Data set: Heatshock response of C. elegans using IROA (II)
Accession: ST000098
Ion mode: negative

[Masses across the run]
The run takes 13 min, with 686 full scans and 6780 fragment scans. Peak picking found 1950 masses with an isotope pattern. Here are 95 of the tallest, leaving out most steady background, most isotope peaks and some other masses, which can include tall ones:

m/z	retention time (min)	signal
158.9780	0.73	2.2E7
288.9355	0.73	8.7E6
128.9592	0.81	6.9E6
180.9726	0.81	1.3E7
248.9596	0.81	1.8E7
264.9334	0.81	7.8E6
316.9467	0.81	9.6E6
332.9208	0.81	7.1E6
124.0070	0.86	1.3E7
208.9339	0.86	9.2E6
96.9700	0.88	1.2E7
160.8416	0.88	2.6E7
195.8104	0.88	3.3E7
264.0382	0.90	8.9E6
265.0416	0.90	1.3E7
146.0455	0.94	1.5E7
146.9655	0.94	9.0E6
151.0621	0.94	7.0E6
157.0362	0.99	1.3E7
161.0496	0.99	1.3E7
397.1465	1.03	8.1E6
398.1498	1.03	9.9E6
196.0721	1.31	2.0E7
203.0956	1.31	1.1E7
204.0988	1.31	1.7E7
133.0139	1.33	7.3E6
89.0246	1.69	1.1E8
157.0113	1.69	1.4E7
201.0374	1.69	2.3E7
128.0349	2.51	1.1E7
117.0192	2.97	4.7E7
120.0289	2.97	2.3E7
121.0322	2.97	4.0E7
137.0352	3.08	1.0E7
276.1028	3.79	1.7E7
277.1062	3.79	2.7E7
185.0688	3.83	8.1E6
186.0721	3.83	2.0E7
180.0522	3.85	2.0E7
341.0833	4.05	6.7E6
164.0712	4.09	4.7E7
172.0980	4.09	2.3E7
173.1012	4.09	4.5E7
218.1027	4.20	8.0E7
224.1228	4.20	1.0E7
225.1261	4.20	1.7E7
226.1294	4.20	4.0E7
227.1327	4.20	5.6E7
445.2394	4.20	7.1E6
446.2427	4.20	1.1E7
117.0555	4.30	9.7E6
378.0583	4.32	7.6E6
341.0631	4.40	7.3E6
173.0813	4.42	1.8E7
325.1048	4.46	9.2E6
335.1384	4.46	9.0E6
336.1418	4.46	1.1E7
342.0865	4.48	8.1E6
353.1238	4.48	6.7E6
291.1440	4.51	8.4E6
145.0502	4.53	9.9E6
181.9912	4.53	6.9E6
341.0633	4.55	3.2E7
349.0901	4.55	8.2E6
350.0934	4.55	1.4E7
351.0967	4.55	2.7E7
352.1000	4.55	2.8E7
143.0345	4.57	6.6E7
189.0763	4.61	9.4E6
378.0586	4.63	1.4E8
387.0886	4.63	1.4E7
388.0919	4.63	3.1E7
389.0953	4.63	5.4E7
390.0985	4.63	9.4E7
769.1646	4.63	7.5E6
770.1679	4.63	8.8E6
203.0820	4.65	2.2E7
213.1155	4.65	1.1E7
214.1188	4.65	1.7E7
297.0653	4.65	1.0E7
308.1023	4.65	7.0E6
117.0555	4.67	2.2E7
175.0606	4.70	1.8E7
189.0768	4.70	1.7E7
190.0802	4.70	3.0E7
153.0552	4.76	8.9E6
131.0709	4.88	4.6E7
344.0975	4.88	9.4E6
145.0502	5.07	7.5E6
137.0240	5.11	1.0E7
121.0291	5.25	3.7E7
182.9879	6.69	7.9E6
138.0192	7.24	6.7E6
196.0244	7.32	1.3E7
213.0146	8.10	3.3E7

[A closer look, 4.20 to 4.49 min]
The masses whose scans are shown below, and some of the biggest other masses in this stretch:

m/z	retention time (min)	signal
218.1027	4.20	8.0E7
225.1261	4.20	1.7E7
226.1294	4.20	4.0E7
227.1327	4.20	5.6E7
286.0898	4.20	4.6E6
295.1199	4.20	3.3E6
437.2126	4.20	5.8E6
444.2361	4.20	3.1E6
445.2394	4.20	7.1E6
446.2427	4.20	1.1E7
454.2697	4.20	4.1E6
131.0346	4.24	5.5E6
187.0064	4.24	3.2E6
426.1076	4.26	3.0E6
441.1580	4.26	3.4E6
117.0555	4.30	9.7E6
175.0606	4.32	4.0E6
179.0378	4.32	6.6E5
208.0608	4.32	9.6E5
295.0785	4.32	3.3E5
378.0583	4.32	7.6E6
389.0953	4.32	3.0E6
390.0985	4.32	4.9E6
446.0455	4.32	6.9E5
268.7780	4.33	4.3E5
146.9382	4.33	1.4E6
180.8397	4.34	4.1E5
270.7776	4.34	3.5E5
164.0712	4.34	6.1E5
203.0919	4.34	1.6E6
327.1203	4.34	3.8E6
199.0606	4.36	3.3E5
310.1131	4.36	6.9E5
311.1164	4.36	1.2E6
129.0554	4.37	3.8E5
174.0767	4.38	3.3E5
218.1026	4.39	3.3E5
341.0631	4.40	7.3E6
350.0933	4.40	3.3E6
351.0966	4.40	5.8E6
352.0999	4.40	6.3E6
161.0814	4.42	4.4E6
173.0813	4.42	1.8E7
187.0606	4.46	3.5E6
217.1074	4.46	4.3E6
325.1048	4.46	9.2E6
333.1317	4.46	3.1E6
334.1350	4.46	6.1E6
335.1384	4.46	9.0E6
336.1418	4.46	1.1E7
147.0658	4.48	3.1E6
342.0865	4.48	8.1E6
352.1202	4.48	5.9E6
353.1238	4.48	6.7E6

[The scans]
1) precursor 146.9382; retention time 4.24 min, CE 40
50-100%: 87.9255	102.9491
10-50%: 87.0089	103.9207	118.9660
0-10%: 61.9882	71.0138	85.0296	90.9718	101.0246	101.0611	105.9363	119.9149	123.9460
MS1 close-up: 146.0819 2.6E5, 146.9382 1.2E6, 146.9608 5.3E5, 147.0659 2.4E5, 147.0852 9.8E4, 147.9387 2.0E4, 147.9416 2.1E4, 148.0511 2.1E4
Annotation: Reads as inorganic or metal-containing ion. Confidence 0.80.

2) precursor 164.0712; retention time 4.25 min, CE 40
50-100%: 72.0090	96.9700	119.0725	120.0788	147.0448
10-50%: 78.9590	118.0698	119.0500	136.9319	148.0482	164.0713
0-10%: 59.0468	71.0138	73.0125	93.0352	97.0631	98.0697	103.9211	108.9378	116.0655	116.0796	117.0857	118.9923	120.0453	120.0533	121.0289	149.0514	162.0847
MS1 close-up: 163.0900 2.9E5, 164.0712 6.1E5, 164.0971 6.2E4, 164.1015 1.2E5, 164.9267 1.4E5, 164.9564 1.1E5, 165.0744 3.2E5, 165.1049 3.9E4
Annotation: Mass differences fit NH3 to 147.0448, CH3NO to 119.0500.

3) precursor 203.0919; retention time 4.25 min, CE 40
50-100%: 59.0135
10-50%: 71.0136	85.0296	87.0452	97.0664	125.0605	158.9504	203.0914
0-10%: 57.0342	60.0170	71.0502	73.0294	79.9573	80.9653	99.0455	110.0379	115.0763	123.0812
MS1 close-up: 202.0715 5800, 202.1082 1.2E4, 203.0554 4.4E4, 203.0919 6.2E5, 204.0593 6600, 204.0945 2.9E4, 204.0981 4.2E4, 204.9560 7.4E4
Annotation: The ion is C9H15O5-. Confidence 1.00.
Fragment ions: m/z 203.0914 C9H15O5- precursor; m/z 125.0605 C7H9O2- loss of C2H6O3; m/z 123.0812 C8H11O- loss of CH4O4; m/z 115.0763 C6H11O2- loss of C3H4O3; m/z 99.0455 C5H7O2- loss of C4H8O3; m/z 97.0664 C6H9O- loss of C3H6O4; m/z 87.0452 C4H7O2- loss of C5H8O3; m/z 85.0296 C4H5O2- loss of C5H10O3; m/z 73.0294 C3H5O2- loss of C6H10O3; m/z 71.0502 C4H7O- loss of C5H8O4; m/z 71.0136 C3H3O2- loss of C6H12O3; m/z 59.0135 C2H3O2- loss of C7H12O3; m/z 57.0342 C3H5O- loss of C6H10O4

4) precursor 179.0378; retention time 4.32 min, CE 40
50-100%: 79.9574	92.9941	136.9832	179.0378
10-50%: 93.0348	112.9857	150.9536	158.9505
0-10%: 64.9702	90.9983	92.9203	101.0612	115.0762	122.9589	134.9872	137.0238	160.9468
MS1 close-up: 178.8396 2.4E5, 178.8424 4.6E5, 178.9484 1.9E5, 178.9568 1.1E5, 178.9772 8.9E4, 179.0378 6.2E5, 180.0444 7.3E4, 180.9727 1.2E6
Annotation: Ion formula probably C6H11O4S-. The spectrum may be mixed.

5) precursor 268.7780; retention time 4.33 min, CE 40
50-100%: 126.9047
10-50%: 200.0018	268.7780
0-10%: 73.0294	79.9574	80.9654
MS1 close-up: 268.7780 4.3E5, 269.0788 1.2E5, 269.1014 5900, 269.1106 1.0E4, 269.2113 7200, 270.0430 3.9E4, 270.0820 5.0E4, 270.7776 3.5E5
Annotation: Reads as inorganic or metal-containing ion. Confidence 0.80.

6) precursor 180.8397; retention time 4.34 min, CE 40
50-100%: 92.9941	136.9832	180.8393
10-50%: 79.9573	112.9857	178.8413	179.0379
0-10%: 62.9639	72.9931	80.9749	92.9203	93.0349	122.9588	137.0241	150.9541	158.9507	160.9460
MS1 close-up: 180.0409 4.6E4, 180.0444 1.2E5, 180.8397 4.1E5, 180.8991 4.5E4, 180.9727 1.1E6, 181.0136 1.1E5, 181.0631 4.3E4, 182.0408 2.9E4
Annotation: Reads as inorganic or metal-containing ion. Confidence 0.80. The spectrum may be mixed.

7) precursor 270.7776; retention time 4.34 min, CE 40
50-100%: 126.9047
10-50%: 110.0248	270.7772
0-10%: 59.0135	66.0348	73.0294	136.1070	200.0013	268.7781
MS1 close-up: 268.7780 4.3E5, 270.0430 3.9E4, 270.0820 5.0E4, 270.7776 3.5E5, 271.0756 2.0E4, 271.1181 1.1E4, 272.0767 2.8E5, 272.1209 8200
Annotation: Reads as inorganic or metal-containing ion. A better scan would help confirm this. Confidence 0.78.

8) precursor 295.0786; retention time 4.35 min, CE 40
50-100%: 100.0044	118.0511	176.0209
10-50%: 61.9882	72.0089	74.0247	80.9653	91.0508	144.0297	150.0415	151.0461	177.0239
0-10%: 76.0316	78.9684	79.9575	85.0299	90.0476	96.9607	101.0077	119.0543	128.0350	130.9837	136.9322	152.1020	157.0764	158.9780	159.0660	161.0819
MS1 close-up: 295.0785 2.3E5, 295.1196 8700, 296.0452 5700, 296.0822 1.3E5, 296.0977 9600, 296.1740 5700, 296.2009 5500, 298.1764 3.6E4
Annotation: No annotation.

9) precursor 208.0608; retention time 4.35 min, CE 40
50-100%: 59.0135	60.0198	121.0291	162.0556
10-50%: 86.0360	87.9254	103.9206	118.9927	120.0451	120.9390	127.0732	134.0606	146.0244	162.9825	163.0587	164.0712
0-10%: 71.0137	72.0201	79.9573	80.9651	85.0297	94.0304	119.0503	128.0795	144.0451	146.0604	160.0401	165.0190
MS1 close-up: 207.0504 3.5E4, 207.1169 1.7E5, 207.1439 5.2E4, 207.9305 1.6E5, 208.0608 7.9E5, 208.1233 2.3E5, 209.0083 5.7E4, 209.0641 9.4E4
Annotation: The ion is C10H10NO4-. Confidence 0.98.
Fragment ions: m/z 165.0190 C8H5O4- loss of C2H5N; m/z 164.0712 C9H10NO2- loss of CO2; m/z 162.0556 C9H8NO2- loss of CH2O2; m/z 160.0401 C9H6NO2- loss of CH4O2; m/z 146.0604 C9H8NO- loss of CH2O3; m/z 144.0451 C9H6NO- loss of CH2O2 + H2O; m/z 134.0606 C8H8NO- loss of C2H2O3; m/z 121.0291 C7H5O2- loss of C3H5NO2; m/z 120.0451 C7H6NO- loss of C3H4O3; m/z 119.0503 C8H7O- loss of C2H3NO3; m/z 94.0304 C5H4NO- loss of C5H6O3; m/z 85.0297 C4H5O2- loss of C6H5NO2; m/z 71.0137 C3H3O2- loss of C7H7NO2; m/z 59.0135 C2H3O2- loss of C8H7NO2

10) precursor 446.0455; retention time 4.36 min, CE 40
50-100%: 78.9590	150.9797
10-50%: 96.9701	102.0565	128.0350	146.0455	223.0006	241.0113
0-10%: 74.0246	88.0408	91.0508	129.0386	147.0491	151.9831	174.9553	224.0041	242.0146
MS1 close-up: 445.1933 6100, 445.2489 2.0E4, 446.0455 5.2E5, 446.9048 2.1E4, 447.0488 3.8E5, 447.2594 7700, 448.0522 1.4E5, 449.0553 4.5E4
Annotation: No annotation.

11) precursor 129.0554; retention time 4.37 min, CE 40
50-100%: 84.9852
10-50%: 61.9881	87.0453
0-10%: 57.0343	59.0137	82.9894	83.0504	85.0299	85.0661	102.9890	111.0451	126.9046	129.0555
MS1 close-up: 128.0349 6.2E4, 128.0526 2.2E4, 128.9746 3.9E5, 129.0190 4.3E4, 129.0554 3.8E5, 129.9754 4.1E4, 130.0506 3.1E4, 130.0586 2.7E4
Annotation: The ion is C6H9O3-. Some main peaks are unassigned, so the spectrum may be mixed. The spectrum may be mixed.

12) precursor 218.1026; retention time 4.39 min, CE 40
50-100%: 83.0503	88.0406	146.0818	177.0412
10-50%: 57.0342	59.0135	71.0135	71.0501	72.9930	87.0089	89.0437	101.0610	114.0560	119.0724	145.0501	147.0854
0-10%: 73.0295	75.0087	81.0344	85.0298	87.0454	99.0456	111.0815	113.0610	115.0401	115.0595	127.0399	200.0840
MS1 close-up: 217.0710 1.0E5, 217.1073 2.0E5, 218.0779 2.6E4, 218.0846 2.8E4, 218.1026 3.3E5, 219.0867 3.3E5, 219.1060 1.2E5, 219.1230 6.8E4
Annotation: No annotation.

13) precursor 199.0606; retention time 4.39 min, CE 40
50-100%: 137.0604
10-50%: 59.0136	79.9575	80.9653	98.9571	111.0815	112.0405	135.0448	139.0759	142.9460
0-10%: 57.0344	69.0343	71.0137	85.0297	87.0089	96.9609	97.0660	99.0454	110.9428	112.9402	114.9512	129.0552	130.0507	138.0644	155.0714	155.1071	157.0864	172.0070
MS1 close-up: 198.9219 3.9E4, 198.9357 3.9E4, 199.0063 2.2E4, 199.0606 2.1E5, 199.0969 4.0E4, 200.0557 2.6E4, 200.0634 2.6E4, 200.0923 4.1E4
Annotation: Ion formula probably C9H11O5-. Confidence 0.84.
Fragment ions: m/z 137.0604 C8H9O2- loss of CH2O3; m/z 135.0448 C8H7O2- loss of CH2O2 + H2O; m/z 129.0552 C6H9O3- loss of C3H2O2; m/z 111.0815 C7H11O- loss of C2O4; m/z 99.0454 C5H7O2- loss of C4H4O3; m/z 97.0660 C6H9O- loss of C3H2O4; m/z 87.0089 C3H3O3- loss of C6H8O2; m/z 85.0297 C4H5O2- loss of C5H6O3; m/z 71.0137 C3H3O2- loss of C6H8O3; m/z 69.0343 C4H5O- loss of C5H6O4; m/z 59.0136 C2H3O2- loss of C7H8O3; m/z 57.0344 C3H5O- loss of C6H6O4

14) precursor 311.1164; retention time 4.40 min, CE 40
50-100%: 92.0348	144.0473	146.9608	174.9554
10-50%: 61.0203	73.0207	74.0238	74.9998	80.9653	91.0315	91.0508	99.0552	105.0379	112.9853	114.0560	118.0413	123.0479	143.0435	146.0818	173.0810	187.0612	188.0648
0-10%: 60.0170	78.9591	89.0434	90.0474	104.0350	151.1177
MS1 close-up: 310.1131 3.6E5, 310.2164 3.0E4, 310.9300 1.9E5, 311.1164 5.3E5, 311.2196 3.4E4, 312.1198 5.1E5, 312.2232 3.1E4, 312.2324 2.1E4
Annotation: No annotation.

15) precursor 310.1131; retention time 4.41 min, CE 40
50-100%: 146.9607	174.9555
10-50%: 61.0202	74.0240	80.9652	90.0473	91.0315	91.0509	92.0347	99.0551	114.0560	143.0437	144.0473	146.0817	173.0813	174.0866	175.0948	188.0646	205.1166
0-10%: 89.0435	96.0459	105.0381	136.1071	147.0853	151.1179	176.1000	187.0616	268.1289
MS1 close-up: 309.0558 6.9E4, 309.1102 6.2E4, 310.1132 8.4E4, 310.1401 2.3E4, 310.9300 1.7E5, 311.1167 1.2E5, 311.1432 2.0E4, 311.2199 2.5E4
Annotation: Not annotated.

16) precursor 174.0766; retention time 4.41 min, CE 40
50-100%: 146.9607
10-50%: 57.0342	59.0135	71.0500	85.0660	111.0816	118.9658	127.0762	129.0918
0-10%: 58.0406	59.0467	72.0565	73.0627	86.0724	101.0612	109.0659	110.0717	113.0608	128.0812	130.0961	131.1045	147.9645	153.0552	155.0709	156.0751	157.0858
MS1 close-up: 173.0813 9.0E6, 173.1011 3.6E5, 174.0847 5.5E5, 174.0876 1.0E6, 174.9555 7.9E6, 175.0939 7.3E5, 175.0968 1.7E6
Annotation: No confident match or formula. The spectrum may be mixed.

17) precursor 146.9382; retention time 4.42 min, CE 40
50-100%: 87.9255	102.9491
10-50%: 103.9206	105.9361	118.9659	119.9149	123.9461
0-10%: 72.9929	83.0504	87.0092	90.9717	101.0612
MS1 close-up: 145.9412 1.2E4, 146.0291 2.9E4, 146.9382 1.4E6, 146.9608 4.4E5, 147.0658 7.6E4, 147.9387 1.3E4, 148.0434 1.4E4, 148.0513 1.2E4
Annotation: Reads as inorganic or metal-containing ion. Confidence 0.80.

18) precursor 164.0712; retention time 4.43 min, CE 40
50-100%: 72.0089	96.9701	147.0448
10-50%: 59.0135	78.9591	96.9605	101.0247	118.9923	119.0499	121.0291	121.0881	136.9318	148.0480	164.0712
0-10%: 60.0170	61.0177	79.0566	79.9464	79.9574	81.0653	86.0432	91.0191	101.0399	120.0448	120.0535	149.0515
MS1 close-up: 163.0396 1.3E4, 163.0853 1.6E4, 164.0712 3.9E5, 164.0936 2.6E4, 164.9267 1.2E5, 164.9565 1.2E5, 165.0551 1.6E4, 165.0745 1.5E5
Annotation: Mass differences fit NH3 to 147.0448, CH3NO to 119.0499.

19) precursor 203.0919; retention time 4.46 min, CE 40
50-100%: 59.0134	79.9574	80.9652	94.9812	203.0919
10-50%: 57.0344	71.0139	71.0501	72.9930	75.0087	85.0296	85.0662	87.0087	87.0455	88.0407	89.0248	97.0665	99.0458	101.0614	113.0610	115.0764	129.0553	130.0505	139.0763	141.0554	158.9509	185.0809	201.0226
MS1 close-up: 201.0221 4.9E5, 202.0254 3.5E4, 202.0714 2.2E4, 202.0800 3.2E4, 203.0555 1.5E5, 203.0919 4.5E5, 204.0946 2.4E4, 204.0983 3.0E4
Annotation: Ion formula probably C9H15O5-. Confidence 0.88.
Fragment ions: m/z 203.0919 C9H15O5- precursor; m/z 185.0809 C9H13O4- loss of H2O; m/z 141.0554 C7H9O3- loss of C2H6O2; m/z 139.0763 C8H11O2- loss of CH2O2 + H2O; m/z 129.0553 C6H9O3- loss of C3H6O2; m/z 115.0764 C6H11O2- loss of C3H4O3; m/z 113.0610 C6H9O2- loss of C3H6O3; m/z 101.0614 C5H9O2- loss of C4H6O3; m/z 99.0458 C5H7O2- loss of C4H8O3; m/z 97.0665 C6H9O- loss of C3H6O4; m/z 89.0248 C3H5O3- loss of C6H10O2; m/z 87.0455 C4H7O2- loss of C5H8O3; m/z 87.0087 C3H3O3- loss of C6H12O2; m/z 85.0662 C5H9O- loss of C4H6O4; m/z 85.0296 C4H5O2- loss of C5H10O3; m/z 75.0087 C2H3O3- loss of C7H12O2; m/z 72.9930 C2HO3- loss of C7H14O2; m/z 71.0501 C4H7O- loss of C5H8O4; m/z 71.0139 C3H3O2- loss of C6H12O3; m/z 59.0134 C2H3O2- loss of C7H12O3; m/z 57.0344 C3H5O- loss of C6H10O4

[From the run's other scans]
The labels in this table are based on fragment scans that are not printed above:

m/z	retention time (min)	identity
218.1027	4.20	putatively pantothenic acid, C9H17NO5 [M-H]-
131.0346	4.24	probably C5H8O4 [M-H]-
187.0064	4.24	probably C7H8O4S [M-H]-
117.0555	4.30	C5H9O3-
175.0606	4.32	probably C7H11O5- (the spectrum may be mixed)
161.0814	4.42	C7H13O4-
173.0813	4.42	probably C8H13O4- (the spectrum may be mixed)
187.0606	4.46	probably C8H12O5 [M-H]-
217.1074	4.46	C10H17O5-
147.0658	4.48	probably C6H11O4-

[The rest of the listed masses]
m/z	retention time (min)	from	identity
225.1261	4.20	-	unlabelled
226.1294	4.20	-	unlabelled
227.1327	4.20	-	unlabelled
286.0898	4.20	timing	probably [M-H+HCOONa]- of the molecule that gives 218.1027 (putatively pantothenic acid)
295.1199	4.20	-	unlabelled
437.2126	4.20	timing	probably [2M-H]- of the molecule that gives 218.1027 (putatively pantothenic acid)
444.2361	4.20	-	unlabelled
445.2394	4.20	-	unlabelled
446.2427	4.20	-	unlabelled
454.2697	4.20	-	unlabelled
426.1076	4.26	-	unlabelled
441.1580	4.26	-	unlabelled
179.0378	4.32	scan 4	tentatively C6H11O4S- (the spectrum may be mixed)
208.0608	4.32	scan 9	C10H10NO4-
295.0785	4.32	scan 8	unlabelled
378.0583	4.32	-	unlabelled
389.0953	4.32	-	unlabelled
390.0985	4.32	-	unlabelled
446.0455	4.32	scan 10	unlabelled
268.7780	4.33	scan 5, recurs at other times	probably an inorganic or metal-containing ion (perhaps background, or a peak's tail)
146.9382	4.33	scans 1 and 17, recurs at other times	probably an inorganic or metal-containing ion (perhaps background, or a peak's tail)
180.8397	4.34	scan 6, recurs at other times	probably an inorganic or metal-containing ion (perhaps background, or a peak's tail)
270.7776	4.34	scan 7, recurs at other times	probably an inorganic or metal-containing ion (perhaps background, or a peak's tail)
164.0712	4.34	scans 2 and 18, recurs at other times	unlabelled (perhaps background, or a peak's tail)
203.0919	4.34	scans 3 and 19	C9H15O5-
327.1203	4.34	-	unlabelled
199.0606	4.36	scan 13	tentatively C9H11O5-
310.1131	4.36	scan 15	unlabelled
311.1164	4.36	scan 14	unlabelled
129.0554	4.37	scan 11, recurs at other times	probably C6H9O3- (the spectrum may be mixed) (perhaps background, or a peak's tail)
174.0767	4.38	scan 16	unlabelled
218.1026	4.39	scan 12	unlabelled
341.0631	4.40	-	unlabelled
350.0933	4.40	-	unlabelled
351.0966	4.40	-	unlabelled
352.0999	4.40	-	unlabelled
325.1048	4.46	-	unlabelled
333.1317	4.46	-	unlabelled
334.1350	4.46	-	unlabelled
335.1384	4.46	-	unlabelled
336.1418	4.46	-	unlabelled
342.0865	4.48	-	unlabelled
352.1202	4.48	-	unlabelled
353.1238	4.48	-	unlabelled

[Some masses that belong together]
- At 4.20 min, 3 masses probably come from one molecule, putatively pantothenic acid (C9H17NO5): 218.1027 [M-H]-, 286.0898 [M-H+HCOONa]- and 437.2126 [2M-H]-.